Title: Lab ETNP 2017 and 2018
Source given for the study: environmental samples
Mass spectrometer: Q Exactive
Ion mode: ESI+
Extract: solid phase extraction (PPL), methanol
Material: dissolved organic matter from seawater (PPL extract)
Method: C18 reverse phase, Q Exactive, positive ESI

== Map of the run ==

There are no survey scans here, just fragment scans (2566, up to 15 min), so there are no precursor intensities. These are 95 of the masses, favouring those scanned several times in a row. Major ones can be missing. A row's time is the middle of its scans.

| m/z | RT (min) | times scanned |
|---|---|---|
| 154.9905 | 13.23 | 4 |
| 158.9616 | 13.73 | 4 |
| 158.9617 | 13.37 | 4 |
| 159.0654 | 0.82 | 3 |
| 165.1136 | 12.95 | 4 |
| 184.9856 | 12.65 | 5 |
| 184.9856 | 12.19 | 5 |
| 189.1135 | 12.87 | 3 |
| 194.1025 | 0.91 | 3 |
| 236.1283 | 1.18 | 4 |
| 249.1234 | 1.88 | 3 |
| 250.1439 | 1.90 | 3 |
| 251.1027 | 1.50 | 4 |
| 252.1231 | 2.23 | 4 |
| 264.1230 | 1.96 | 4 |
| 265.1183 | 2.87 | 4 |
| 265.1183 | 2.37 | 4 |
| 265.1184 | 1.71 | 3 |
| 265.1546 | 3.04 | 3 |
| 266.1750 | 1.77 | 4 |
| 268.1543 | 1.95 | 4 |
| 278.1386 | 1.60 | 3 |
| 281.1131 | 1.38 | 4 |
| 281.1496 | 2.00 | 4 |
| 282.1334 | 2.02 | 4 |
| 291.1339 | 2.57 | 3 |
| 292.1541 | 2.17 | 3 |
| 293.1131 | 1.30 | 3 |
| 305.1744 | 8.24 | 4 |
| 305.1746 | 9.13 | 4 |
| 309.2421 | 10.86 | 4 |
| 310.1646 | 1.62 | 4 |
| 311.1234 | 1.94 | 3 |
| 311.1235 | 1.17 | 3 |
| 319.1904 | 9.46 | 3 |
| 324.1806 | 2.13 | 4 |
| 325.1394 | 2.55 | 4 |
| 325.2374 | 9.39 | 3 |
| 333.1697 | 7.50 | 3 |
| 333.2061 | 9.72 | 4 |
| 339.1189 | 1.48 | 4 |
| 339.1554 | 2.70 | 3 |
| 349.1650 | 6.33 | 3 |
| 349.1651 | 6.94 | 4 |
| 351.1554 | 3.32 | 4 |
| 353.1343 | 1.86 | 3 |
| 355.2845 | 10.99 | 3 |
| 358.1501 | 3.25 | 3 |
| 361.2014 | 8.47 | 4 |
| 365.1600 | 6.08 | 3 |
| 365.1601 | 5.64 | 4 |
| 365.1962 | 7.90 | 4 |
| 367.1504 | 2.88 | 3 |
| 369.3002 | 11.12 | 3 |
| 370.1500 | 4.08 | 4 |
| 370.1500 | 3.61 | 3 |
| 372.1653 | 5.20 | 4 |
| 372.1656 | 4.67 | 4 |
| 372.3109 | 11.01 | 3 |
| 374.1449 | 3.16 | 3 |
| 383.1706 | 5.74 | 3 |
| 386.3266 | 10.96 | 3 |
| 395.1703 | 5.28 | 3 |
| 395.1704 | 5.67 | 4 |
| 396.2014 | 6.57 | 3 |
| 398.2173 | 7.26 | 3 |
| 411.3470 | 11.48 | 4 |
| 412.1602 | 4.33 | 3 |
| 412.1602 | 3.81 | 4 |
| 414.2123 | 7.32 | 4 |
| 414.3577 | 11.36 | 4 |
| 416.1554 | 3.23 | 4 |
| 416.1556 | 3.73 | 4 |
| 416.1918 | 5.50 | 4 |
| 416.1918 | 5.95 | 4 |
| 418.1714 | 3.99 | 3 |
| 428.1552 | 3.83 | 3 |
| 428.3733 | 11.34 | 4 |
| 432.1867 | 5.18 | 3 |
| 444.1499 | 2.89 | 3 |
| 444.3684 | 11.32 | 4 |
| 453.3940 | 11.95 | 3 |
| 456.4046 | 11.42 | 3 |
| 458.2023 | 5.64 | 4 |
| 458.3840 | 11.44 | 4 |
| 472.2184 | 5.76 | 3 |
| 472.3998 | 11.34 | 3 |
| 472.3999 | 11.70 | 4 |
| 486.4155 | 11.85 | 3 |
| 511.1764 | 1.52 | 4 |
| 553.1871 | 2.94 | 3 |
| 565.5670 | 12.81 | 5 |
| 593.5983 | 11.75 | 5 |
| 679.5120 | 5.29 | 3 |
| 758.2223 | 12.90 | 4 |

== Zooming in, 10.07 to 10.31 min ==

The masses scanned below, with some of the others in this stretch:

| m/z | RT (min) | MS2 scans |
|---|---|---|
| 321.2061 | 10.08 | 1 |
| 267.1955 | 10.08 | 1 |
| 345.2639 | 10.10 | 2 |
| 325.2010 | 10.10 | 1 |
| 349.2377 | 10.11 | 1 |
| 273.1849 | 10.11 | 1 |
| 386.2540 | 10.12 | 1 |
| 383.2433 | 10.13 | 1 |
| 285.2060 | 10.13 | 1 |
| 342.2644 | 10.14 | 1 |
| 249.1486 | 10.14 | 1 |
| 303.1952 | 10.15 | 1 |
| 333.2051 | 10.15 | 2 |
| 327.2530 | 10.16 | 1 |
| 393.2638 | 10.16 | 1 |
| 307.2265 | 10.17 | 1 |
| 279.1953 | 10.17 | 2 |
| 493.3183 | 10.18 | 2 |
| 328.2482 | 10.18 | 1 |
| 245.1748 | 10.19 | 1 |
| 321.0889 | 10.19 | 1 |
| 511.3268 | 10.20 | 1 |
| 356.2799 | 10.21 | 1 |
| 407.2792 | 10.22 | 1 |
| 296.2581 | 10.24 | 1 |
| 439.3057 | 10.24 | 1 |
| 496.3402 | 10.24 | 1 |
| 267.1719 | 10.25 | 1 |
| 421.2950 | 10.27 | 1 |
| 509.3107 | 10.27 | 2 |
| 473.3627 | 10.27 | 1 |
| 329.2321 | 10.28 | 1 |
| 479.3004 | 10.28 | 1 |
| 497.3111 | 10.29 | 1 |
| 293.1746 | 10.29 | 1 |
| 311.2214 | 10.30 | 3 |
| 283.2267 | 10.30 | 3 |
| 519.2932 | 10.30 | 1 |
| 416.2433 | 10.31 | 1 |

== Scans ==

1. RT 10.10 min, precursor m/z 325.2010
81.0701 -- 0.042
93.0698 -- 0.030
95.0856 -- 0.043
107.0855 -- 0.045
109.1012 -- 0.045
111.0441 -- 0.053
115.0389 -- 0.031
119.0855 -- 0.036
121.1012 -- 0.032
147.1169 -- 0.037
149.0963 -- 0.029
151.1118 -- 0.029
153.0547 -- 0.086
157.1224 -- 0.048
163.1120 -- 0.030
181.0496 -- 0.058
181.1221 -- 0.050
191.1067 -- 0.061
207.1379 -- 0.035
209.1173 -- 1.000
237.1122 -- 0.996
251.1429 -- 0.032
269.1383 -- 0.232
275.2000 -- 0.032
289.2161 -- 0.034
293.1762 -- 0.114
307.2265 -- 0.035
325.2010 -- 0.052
Ion C18H29O5+, likely [M+H]+ of C18H28O5; structure open.
Fragment ions: 81.0701 C6H9+ | 95.0856 C7H11+ | 107.0855 C8H11+ | 109.1012 C8H13+ | 111.0441 C6H7O2+ | 153.0547 C8H9O3+ | 157.1224 C9H17O2+ | 181.0496 C9H9O4+ | 181.1221 C11H17O2+ | 191.1067 C12H15O2+ | 209.1173 C12H17O3+ | 237.1122 C13H17O4+ | 269.1383 C14H21O5+ | 325.2010 precursor

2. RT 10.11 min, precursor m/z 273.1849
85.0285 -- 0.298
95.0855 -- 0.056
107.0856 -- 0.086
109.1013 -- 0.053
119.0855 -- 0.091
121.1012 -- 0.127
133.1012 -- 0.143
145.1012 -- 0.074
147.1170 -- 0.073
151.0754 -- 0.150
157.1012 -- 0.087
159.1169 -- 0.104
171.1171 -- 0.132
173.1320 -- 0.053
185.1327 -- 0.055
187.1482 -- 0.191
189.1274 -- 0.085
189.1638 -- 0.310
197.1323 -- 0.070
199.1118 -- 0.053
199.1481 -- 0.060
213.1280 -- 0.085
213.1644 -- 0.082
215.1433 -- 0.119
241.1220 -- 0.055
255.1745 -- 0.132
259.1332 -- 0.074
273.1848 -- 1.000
Composition C18H25O2+; not identified further.
Fragment ions: 85.0285 C4H5O2+ | 95.0855 C7H11+ | 107.0856 C8H11+ | 109.1013 C8H13+ | 119.0855 C9H11+ | 121.1012 C9H13+ | 147.1170 C11H15+ | 151.0754 C9H11O2+ | 157.1012 C12H13+ | 159.1169 C12H15+ | 171.1171 C13H15+ | 173.1320 C13H17+ | 185.1327 C14H17+ | 187.1482 C14H19+ | 189.1274 C13H17O+ | 189.1638 C14H21+ | 197.1323 C15H17+ | 199.1118 C14H15O+ | 199.1481 C15H19+ | 213.1280 C15H17O+ | 213.1644 C16H21+ | 215.1433 C15H19O+ | 255.1745 C18H23O+ | 273.1848 precursor

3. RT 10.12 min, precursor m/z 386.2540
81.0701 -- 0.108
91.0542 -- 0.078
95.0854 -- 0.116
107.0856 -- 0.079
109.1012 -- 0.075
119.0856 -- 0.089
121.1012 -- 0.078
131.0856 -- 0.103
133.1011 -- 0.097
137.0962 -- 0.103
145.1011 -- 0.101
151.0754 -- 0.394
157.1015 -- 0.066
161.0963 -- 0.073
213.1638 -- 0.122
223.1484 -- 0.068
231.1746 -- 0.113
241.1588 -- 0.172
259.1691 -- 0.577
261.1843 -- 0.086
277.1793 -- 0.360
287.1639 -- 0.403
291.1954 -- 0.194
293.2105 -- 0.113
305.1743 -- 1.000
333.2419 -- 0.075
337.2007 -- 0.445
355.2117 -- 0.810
Composition C20H36NO6+; not identified further.
Fragment ions: 81.0701 C6H9+ | 91.0542 C7H7+ | 95.0854 C7H11+ | 107.0856 C8H11+ | 109.1012 C8H13+ | 119.0856 C9H11+ | 121.1012 C9H13+ | 131.0856 C10H11+ | 137.0962 C9H13O+ | 151.0754 C9H11O2+ | 157.1015 C12H13+ | 161.0963 C11H13O+ | 223.1484 C17H19+ | 241.1588 C17H21O+ | 259.1691 C17H23O2+ | 261.1843 C17H25O2+ | 277.1793 C17H25O3+ | 287.1639 C18H23O3+ | 291.1954 C18H27O3+ | 293.2105 C18H29O3+ | 305.1743 C18H25O4+ | 337.2007 C19H29O5+ | 355.2117 C19H31O6+

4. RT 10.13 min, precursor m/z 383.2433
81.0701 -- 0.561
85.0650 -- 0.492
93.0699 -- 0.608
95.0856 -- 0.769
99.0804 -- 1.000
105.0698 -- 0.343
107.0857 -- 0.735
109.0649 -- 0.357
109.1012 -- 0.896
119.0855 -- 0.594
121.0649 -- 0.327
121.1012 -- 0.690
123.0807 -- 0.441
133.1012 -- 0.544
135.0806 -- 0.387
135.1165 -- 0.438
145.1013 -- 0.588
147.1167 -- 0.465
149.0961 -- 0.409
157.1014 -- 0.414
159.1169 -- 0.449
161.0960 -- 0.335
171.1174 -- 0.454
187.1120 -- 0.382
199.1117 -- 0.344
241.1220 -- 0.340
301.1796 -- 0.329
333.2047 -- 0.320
Ion C21H35O6+, likely [M+H]+ of C21H34O6; structure open.
Fragment ions: 81.0701 C6H9+ | 85.0650 C5H9O+ | 93.0699 C7H9+ | 95.0856 C7H11+ | 99.0804 C6H11O+ | 105.0698 C8H9+ | 107.0857 C8H11+ | 109.0649 C7H9O+ | 109.1012 C8H13+ | 119.0855 C9H11+ | 121.0649 C8H9O+ | 121.1012 C9H13+ | 123.0807 C8H11O+ | 135.0806 C9H11O+ | 135.1165 C10H15+ | 147.1167 C11H15+ | 149.0961 C10H13O+ | 157.1014 C12H13+ | 159.1169 C12H15+ | 161.0960 C11H13O+ | 171.1174 C13H15+ | 187.1120 C13H15O+ | 199.1117 C14H15O+ | 301.1796 C19H25O3+ | 333.2047 C20H29O4+

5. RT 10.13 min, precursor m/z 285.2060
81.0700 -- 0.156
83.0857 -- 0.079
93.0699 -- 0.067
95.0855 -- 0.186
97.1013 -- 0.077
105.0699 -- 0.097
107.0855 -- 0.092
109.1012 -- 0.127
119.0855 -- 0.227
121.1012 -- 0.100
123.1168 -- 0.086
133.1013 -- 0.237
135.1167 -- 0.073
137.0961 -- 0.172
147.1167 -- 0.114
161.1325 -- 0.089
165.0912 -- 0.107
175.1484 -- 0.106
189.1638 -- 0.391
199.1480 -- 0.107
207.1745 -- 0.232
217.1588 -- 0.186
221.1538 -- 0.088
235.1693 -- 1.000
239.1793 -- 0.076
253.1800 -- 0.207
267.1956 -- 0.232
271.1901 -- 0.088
Ion C16H29O4+, likely [M+H]+ of C16H28O4; structure open.
Fragment ions: 81.0700 C6H9+ | 83.0857 C6H11+ | 93.0699 C7H9+ | 95.0855 C7H11+ | 97.1013 C7H13+ | 105.0699 C8H9+ | 107.0855 C8H11+ | 109.1012 C8H13+ | 119.0855 C9H11+ | 121.1012 C9H13+ | 123.1168 C9H15+ | 135.1167 C10H15+ | 137.0961 C9H13O+ | 147.1167 C11H15+ | 175.1484 C13H19+ | 189.1638 C14H21+ | 199.1480 C15H19+ | 207.1745 C14H23O+ | 217.1588 C15H21O+ | 221.1538 C14H21O2+ | 235.1693 C15H23O2+ | 253.1800 C15H25O3+ | 267.1956 C16H27O3+ | 271.1901 C15H27O4+

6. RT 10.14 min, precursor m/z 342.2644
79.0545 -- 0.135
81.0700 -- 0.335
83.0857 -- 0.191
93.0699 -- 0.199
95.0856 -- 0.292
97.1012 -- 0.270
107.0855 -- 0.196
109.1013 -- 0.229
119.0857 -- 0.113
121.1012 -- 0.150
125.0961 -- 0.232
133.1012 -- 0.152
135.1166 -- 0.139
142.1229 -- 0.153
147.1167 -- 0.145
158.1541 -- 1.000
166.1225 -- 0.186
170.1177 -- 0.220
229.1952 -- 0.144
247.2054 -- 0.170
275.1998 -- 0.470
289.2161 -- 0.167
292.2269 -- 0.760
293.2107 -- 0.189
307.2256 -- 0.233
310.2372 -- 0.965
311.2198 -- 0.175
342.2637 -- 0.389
Composition C19H36NO4+; not identified further.
Fragment ions: 79.0545 C6H7+ | 81.0700 C6H9+ | 83.0857 C6H11+ | 93.0699 C7H9+ | 95.0856 C7H11+ | 97.1012 C7H13+ | 107.0855 C8H11+ | 109.1013 C8H13+ | 119.0857 C9H11+ | 121.1012 C9H13+ | 125.0961 C8H13O+ | 135.1166 C10H15+ | 142.1229 C8H16NO+ | 147.1167 C11H15+ | 158.1541 C9H20NO+ | 166.1225 C10H16NO+ | 170.1177 C9H16NO2+ | 229.1952 C17H25+ | 247.2054 C17H27O+ | 275.1998 C18H27O2+ | 289.2161 C19H29O2+ | 292.2269 C18H30NO2+ | 293.2107 C18H29O3+ | 307.2256 C19H31O3+ | 310.2372 C18H32NO3+ | 342.2637 precursor

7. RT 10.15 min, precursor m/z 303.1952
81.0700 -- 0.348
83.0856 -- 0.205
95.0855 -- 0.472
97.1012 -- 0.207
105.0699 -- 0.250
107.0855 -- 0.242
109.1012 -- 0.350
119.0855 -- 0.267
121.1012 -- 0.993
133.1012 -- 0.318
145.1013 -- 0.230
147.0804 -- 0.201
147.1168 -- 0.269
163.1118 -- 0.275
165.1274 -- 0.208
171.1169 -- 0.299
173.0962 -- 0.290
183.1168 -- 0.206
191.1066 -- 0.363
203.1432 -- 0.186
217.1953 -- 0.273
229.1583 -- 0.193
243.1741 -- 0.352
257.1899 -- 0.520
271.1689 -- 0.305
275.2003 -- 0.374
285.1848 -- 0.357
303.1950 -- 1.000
Composition C19H27O3+; not identified further.
Fragment ions: 81.0700 C6H9+ | 83.0856 C6H11+ | 95.0855 C7H11+ | 97.1012 C7H13+ | 105.0699 C8H9+ | 107.0855 C8H11+ | 109.1012 C8H13+ | 119.0855 C9H11+ | 121.1012 C9H13+ | 147.0804 C10H11O+ | 147.1168 C11H15+ | 163.1118 C11H15O+ | 165.1274 C11H17O+ | 171.1169 C13H15+ | 173.0962 C12H13O+ | 183.1168 C14H15+ | 191.1066 C12H15O2+ | 203.1432 C14H19O+ | 217.1953 C16H25+ | 229.1583 C16H21O+ | 243.1741 C17H23O+ | 257.1899 C18H25O+ | 271.1689 C18H23O2+ | 275.2003 C18H27O2+ | 285.1848 C19H25O2+ | 303.1950 precursor

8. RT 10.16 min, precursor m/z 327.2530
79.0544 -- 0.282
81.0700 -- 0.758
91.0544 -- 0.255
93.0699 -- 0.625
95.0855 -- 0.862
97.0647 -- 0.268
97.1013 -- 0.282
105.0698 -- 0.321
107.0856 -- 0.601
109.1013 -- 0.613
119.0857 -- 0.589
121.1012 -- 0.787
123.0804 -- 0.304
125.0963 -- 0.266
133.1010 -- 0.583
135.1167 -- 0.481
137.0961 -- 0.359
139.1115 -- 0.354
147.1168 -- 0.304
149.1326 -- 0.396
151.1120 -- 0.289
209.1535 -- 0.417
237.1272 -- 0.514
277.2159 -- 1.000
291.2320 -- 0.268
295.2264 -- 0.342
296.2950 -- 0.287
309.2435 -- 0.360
Ion C19H35O4+, likely [M+H]+ of C19H34O4; structure open.
Fragment ions: 79.0544 C6H7+ | 81.0700 C6H9+ | 91.0544 C7H7+ | 93.0699 C7H9+ | 95.0855 C7H11+ | 97.0647 C6H9O+ | 97.1013 C7H13+ | 105.0698 C8H9+ | 107.0856 C8H11+ | 109.1013 C8H13+ | 119.0857 C9H11+ | 121.1012 C9H13+ | 123.0804 C8H11O+ | 125.0963 C8H13O+ | 135.1167 C10H15+ | 137.0961 C9H13O+ | 139.1115 C9H15O+ | 147.1168 C11H15+ | 149.1326 C11H17+ | 151.1120 C10H15O+ | 209.1535 C13H21O2+ | 277.2159 C18H29O2+ | 291.2320 C19H31O2+ | 295.2264 C18H31O3+ | 309.2435 C19H33O3+

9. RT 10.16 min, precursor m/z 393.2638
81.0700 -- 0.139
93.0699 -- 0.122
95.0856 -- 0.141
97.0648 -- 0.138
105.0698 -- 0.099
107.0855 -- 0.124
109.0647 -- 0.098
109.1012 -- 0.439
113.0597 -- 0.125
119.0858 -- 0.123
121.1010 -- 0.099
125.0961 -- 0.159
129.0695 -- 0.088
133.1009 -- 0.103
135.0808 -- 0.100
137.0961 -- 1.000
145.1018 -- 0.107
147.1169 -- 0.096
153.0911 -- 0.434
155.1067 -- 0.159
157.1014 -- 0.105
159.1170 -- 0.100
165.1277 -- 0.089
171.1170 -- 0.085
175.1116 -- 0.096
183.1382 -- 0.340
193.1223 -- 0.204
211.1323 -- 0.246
Composition C23H37O5+; not identified further.
Fragment ions: 81.0700 C6H9+ | 93.0699 C7H9+ | 95.0856 C7H11+ | 97.0648 C6H9O+ | 105.0698 C8H9+ | 107.0855 C8H11+ | 109.0647 C7H9O+ | 109.1012 C8H13+ | 113.0597 C6H9O2+ | 119.0858 C9H11+ | 121.1010 C9H13+ | 125.0961 C8H13O+ | 129.0695 C10H9+ | 135.0808 C9H11O+ | 137.0961 C9H13O+ | 147.1169 C11H15+ | 153.0911 C9H13O2+ | 155.1067 C9H15O2+ | 157.1014 C12H13+ | 159.1170 C12H15+ | 165.1277 C11H17O+ | 171.1170 C13H15+ | 175.1116 C12H15O+ | 183.1382 C11H19O2+ | 193.1223 C12H17O2+ | 211.1323 C12H19O3+

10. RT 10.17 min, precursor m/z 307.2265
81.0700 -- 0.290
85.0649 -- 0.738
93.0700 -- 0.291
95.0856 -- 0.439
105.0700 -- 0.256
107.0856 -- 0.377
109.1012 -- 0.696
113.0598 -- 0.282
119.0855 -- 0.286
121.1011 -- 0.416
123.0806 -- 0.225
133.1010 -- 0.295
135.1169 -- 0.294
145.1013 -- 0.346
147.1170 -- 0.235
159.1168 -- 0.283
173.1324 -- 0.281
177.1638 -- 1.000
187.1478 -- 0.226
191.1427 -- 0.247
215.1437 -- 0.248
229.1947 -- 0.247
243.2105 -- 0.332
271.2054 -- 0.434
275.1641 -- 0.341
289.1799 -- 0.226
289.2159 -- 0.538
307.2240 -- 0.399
Composition C19H31O3+; not identified further.
Fragment ions: 81.0700 C6H9+ | 85.0649 C5H9O+ | 93.0700 C7H9+ | 95.0856 C7H11+ | 105.0700 C8H9+ | 107.0856 C8H11+ | 109.1012 C8H13+ | 113.0598 C6H9O2+ | 119.0855 C9H11+ | 121.1011 C9H13+ | 123.0806 C8H11O+ | 135.1169 C10H15+ | 147.1170 C11H15+ | 159.1168 C12H15+ | 173.1324 C13H17+ | 177.1638 C13H21+ | 187.1478 C14H19+ | 191.1427 C13H19O+ | 229.1947 C17H25+ | 243.2105 C18H27+ | 271.2054 C19H27O+ | 289.2159 C19H29O2+ | 307.2240 precursor

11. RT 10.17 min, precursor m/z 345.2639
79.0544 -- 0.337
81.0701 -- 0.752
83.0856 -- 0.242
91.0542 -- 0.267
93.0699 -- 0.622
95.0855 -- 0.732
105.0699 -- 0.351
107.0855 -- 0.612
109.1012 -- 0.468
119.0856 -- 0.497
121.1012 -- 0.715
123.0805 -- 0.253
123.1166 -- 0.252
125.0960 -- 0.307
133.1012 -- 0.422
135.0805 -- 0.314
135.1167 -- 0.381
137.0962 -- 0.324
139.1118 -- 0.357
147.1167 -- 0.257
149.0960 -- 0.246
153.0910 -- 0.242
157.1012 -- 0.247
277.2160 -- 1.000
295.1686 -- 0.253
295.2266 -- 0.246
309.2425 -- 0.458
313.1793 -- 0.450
A weak lead: FA 18:1;O3 methyl ester, C19H36O5, [M+H]+.
Fragment ions: 79.0544 C6H7+ | 81.0701 C6H9+ | 83.0856 C6H11+ | 91.0542 C7H7+ | 93.0699 C7H9+ | 95.0855 C7H11+ | 105.0699 C8H9+ | 107.0855 C8H11+ | 109.1012 C8H13+ | 119.0856 C9H11+ | 121.1012 C9H13+ | 123.0805 C8H11O+ | 123.1166 C9H15+ | 125.0960 C8H13O+ | 135.0805 C9H11O+ | 135.1167 C10H15+ | 137.0962 C9H13O+ | 139.1118 C9H15O+ | 147.1167 C11H15+ | 149.0960 C10H13O+ | 153.0910 C9H13O2+ | 157.1012 C12H13+ | 277.2160 C18H29O2+ | 295.2266 C18H31O3+ | 309.2425 C19H33O3+

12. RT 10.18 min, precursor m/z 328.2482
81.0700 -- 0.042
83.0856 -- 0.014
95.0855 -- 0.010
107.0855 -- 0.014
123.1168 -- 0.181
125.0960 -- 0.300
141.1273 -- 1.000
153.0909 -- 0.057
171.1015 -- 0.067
Composition C18H34NO4+; not identified further.
Fragment ions: 81.0700 C6H9+ | 123.1168 C9H15+ | 125.0960 C8H13O+ | 141.1273 C9H17O+ | 153.0909 C9H13O2+ | 171.1015 C9H15O3+

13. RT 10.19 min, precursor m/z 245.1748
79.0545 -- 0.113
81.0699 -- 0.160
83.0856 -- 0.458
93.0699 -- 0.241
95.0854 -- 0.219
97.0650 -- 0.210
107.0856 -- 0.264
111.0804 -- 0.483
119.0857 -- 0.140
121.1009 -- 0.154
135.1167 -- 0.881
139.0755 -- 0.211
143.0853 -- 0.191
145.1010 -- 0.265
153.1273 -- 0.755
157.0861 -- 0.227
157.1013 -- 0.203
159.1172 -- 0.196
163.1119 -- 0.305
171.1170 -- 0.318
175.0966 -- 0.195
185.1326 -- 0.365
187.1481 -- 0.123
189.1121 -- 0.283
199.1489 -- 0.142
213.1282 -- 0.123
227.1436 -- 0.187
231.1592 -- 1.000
Ion C13H25O4+, likely [M+H]+ of C13H24O4; structure open.
Chance of each structure for C13H24O4 [M+H]+: Dimethyl undecanedioate, COC(=O)CCCCCCCCCC(=O)OC: 0.14 | 12-methoxy-12-oxododecanoic acid, COC(=O)CCCCCCCCCCC(=O)O: 0.04 | none of these: 0.82
Fragment ions: 79.0545 C6H7+ | 81.0699 C6H9+ | 83.0856 C6H11+ | 93.0699 C7H9+ | 95.0854 C7H11+ | 97.0650 C6H9O+ | 107.0856 C8H11+ | 111.0804 C7H11O+ | 119.0857 C9H11+ | 121.1009 C9H13+ | 135.1167 C10H15+ | 143.0853 C11H11+ | 153.1273 C10H17O+ | 157.0861 C8H13O3+ | 157.1013 C12H13+ | 159.1172 C12H15+ | 163.1119 C11H15O+ | 175.0966 C8H15O4+ | 189.1121 C9H17O4+ | 231.1592 C12H23O4+

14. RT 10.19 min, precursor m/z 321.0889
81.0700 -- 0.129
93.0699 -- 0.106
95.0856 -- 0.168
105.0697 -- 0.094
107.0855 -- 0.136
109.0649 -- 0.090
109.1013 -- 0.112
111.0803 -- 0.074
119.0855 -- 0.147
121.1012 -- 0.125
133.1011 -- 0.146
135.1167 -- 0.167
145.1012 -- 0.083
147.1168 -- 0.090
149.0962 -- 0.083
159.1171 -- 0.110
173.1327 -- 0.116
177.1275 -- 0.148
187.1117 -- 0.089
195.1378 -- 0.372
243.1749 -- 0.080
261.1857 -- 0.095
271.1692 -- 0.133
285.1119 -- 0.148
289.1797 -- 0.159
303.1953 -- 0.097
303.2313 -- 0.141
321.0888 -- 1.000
Neutral losses: HCl to 285.1119. Small ions: 173.1327 C13H17+, 159.1171 C12H15+, 149.0962 C10H13O+, 147.1168 C11H15+, 135.1167 C10H15+, 121.1012 C9H13+, 119.0855 C9H11+, 111.0803 C7H11O+, 109.1013 C8H13+, 109.0649 C7H9O+, 107.0855 C8H11+, 105.0697 C8H9+, 95.0856 C7H11+, 93.0699 C7H9+, 81.0700 C6H9+.

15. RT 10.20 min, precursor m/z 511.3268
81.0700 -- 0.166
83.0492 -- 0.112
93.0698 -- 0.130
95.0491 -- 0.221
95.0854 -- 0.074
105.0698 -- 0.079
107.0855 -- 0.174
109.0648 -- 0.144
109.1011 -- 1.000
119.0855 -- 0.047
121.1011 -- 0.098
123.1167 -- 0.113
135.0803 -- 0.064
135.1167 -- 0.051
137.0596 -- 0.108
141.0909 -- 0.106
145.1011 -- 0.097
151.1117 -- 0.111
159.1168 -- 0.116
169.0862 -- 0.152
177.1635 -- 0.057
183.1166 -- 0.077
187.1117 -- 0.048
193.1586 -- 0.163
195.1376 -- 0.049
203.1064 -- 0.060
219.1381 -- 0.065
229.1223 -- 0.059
Ion C28H47O8+, likely [M+H]+ of C28H46O8; structure open.
Fragment ions: 81.0700 C6H9+ | 83.0492 C5H7O+ | 93.0698 C7H9+ | 95.0491 C6H7O+ | 95.0854 C7H11+ | 105.0698 C8H9+ | 107.0855 C8H11+ | 109.0648 C7H9O+ | 109.1011 C8H13+ | 119.0855 C9H11+ | 121.1011 C9H13+ | 123.1167 C9H15+ | 135.0803 C9H11O+ | 135.1167 C10H15+ | 137.0596 C8H9O2+ | 141.0909 C8H13O2+ | 151.1117 C10H15O+ | 159.1168 C12H15+ | 169.0862 C9H13O3+ | 177.1635 C13H21+ | 183.1166 C14H15+ | 187.1117 C13H15O+ | 193.1586 C13H21O+ | 195.1376 C12H19O2+ | 203.1064 C13H15O2+ | 219.1381 C14H19O2+ | 229.1223 C15H17O2+

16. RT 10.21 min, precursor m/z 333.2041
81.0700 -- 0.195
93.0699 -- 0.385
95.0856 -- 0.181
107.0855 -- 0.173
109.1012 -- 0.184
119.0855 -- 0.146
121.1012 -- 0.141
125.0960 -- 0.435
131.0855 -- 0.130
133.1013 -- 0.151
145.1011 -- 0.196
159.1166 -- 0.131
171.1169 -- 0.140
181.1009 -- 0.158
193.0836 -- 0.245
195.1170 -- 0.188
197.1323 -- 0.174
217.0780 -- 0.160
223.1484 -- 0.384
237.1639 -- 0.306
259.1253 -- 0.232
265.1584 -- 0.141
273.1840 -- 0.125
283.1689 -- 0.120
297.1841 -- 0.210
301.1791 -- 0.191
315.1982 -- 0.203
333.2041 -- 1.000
Composition C18H30NaO4+; not identified further. Another ion of the same compound would help confirm this.
Fragment ions: 81.0700 C6H9+ | 93.0699 C7H9+ | 95.0856 C7H11+ | 107.0855 C8H11+ | 109.1012 C8H13+ | 119.0855 C9H11+ | 121.1012 C9H13+ | 125.0960 C8H13O+ | 131.0855 C10H11+ | 159.1166 C12H15+ | 171.1169 C13H15+ | 181.1009 C14H13+ | 193.0836 C9H14NaO3+ | 195.1170 C15H15+ | 197.1323 C15H17+ | 223.1484 C17H19+ | 237.1639 C18H21+ | 273.1840 C18H25O2+ | 333.2041 precursor

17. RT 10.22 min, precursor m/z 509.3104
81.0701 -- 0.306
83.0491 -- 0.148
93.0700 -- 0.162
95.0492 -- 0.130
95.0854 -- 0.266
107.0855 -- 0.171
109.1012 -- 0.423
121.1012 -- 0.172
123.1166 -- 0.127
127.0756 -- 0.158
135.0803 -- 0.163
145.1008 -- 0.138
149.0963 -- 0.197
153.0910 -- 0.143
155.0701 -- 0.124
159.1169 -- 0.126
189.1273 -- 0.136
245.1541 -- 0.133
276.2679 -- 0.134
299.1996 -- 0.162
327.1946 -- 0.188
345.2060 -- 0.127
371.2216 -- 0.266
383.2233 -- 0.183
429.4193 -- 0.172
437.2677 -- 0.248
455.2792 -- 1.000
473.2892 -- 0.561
Ion C28H45O8+, likely [M+H]+ of C28H44O8; structure open.
Fragment ions: 81.0701 C6H9+ | 83.0491 C5H7O+ | 93.0700 C7H9+ | 95.0492 C6H7O+ | 95.0854 C7H11+ | 107.0855 C8H11+ | 109.1012 C8H13+ | 121.1012 C9H13+ | 123.1166 C9H15+ | 127.0756 C7H11O2+ | 135.0803 C9H11O+ | 149.0963 C10H13O+ | 153.0910 C9H13O2+ | 155.0701 C8H11O3+ | 159.1169 C12H15+ | 189.1273 C13H17O+ | 245.1541 C16H21O2+ | 299.1996 C20H27O2+ | 345.2060 C21H29O4+ | 437.2677 C28H37O4+ | 455.2792 C28H39O5+ | 473.2892 C28H41O6+

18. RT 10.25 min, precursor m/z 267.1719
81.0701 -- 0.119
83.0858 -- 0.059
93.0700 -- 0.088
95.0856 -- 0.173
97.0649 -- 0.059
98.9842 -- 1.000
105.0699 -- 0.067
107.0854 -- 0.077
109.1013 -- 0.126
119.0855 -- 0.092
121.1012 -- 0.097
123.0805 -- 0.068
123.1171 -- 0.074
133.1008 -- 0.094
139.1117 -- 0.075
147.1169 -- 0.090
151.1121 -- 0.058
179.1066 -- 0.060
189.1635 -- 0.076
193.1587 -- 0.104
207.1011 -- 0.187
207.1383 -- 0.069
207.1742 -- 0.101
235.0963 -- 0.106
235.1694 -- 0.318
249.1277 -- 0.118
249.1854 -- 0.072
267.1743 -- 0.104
[M+H]+ of C12H27O4P; best candidate, uncertain: Tributyl phosphate, CCCCOP(=O)(OCCCC)OCCCC. Likely class: Organic phosphoric acids and derivatives. A better scan would help confirm this.
Chance of each structure for C12H27O4P [M+H]+: Tributyl phosphate, CCCCOP(=O)(OCCCC)OCCCC: 0.59 | Triisobutyl phosphate, CC(C)COP(=O)(OCC(C)C)OCC(C)C: 0.07 | none of these: 0.34
Fragment ions: 81.0701 C6H9+ | 83.0858 C6H11+ | 93.0700 C7H9+ | 95.0856 C7H11+ | 97.0649 C6H9O+ | 98.9842 H4O4P+ | 105.0699 C8H9+ | 107.0854 C8H11+ | 109.1013 C8H13+ | 119.0855 C9H11+ | 121.1012 C9H13+ | 123.0805 C8H11O+ | 123.1171 C9H15+ | 139.1117 C9H15O+ | 147.1169 C11H15+ | 151.1121 C10H15O+ | 267.1743 precursor

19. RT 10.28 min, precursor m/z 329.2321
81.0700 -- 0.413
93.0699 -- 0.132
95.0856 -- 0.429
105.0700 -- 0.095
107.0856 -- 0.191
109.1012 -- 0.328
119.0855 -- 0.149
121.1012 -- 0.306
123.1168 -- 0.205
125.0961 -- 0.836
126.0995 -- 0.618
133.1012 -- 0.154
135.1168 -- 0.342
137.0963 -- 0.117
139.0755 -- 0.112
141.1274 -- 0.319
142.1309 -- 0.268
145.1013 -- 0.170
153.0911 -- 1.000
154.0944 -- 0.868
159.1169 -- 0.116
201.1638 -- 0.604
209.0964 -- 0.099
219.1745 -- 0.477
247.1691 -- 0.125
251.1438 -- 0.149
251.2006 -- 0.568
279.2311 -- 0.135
Best ion formula, uncertain: C18H33O5+.
Fragment ions: 81.0700 C6H9+ | 93.0699 C7H9+ | 95.0856 C7H11+ | 105.0700 C8H9+ | 107.0856 C8H11+ | 109.1012 C8H13+ | 119.0855 C9H11+ | 121.1012 C9H13+ | 123.1168 C9H15+ | 125.0961 C8H13O+ | 135.1168 C10H15+ | 137.0963 C9H13O+ | 139.0755 C8H11O2+ | 141.1274 C9H17O+ | 153.0911 C9H13O2+ | 159.1169 C12H15+ | 201.1638 C15H21+ | 219.1745 C15H23O+ | 247.1691 C16H23O2+ | 251.2006 C16H27O2+

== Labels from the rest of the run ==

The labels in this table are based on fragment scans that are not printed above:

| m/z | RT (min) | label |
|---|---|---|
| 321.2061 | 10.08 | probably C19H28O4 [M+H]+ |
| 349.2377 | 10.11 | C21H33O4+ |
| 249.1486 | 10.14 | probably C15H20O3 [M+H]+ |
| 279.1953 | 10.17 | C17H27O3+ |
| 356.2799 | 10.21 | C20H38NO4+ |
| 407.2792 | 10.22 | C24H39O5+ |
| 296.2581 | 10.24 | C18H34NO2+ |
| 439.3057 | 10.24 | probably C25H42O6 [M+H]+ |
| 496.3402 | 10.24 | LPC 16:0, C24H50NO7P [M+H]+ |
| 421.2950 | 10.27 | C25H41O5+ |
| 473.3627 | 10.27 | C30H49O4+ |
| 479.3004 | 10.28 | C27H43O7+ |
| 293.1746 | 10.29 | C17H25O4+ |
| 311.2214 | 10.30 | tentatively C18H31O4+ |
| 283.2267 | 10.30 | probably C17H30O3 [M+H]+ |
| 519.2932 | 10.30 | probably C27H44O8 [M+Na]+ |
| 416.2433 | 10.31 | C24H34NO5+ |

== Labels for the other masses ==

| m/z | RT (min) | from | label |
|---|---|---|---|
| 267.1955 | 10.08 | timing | probably [M+H-H2O]+ of the molecule that gives 285.2060 (C16H28O4) |
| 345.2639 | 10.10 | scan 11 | tentatively FA 18:1;O3 methyl ester, C19H36O5 [M+H]+ |
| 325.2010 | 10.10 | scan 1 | probably C18H28O5 [M+H]+ |
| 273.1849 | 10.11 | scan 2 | C18H25O2+ |
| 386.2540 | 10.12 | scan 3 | C20H36NO6+ |
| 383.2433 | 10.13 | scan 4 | probably C21H34O6 [M+H]+ |
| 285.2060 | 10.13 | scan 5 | probably C16H28O4 [M+H]+ |
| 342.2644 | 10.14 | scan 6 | C19H36NO4+ |
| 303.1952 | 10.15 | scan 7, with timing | probably [M+H-H2O]+ of the molecule that gives 321.2061 (C19H28O4) |
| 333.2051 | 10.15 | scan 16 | probably C18H30NaO4+ |
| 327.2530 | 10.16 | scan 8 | probably C19H34O4 [M+H]+ |
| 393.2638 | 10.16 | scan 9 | C23H37O5+ |
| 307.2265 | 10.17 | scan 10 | C19H31O3+ |
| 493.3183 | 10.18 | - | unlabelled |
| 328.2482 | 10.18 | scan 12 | C18H34NO4+ |
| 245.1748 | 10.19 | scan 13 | probably C13H24O4 [M+H]+ |
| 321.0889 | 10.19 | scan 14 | unlabelled |
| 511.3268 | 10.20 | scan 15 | probably C28H46O8 [M+H]+ |
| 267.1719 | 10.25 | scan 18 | tentatively Tributyl phosphate, C12H27O4P [M+H]+, usually a lab contaminant |
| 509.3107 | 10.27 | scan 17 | probably C28H44O8 [M+H]+ |
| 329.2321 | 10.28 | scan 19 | tentatively C18H33O5+ |
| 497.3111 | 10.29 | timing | probably [M+H]+ of the molecule that gives 519.2932 (C27H44O8) |

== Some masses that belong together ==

- At 10.08 min, 2 masses probably come from one molecule, C19H28O4: 321.2061 [M+H]+ and 303.1952 [M+H-H2O]+.
- At 10.13 min, 2 masses probably come from one molecule, C16H28O4: 285.2060 [M+H]+ and 267.1955 [M+H-H2O]+.
- At 10.30 min, 2 masses probably come from one molecule, C27H44O8: 519.2932 [M+Na]+ and 497.3111 [M+H]+.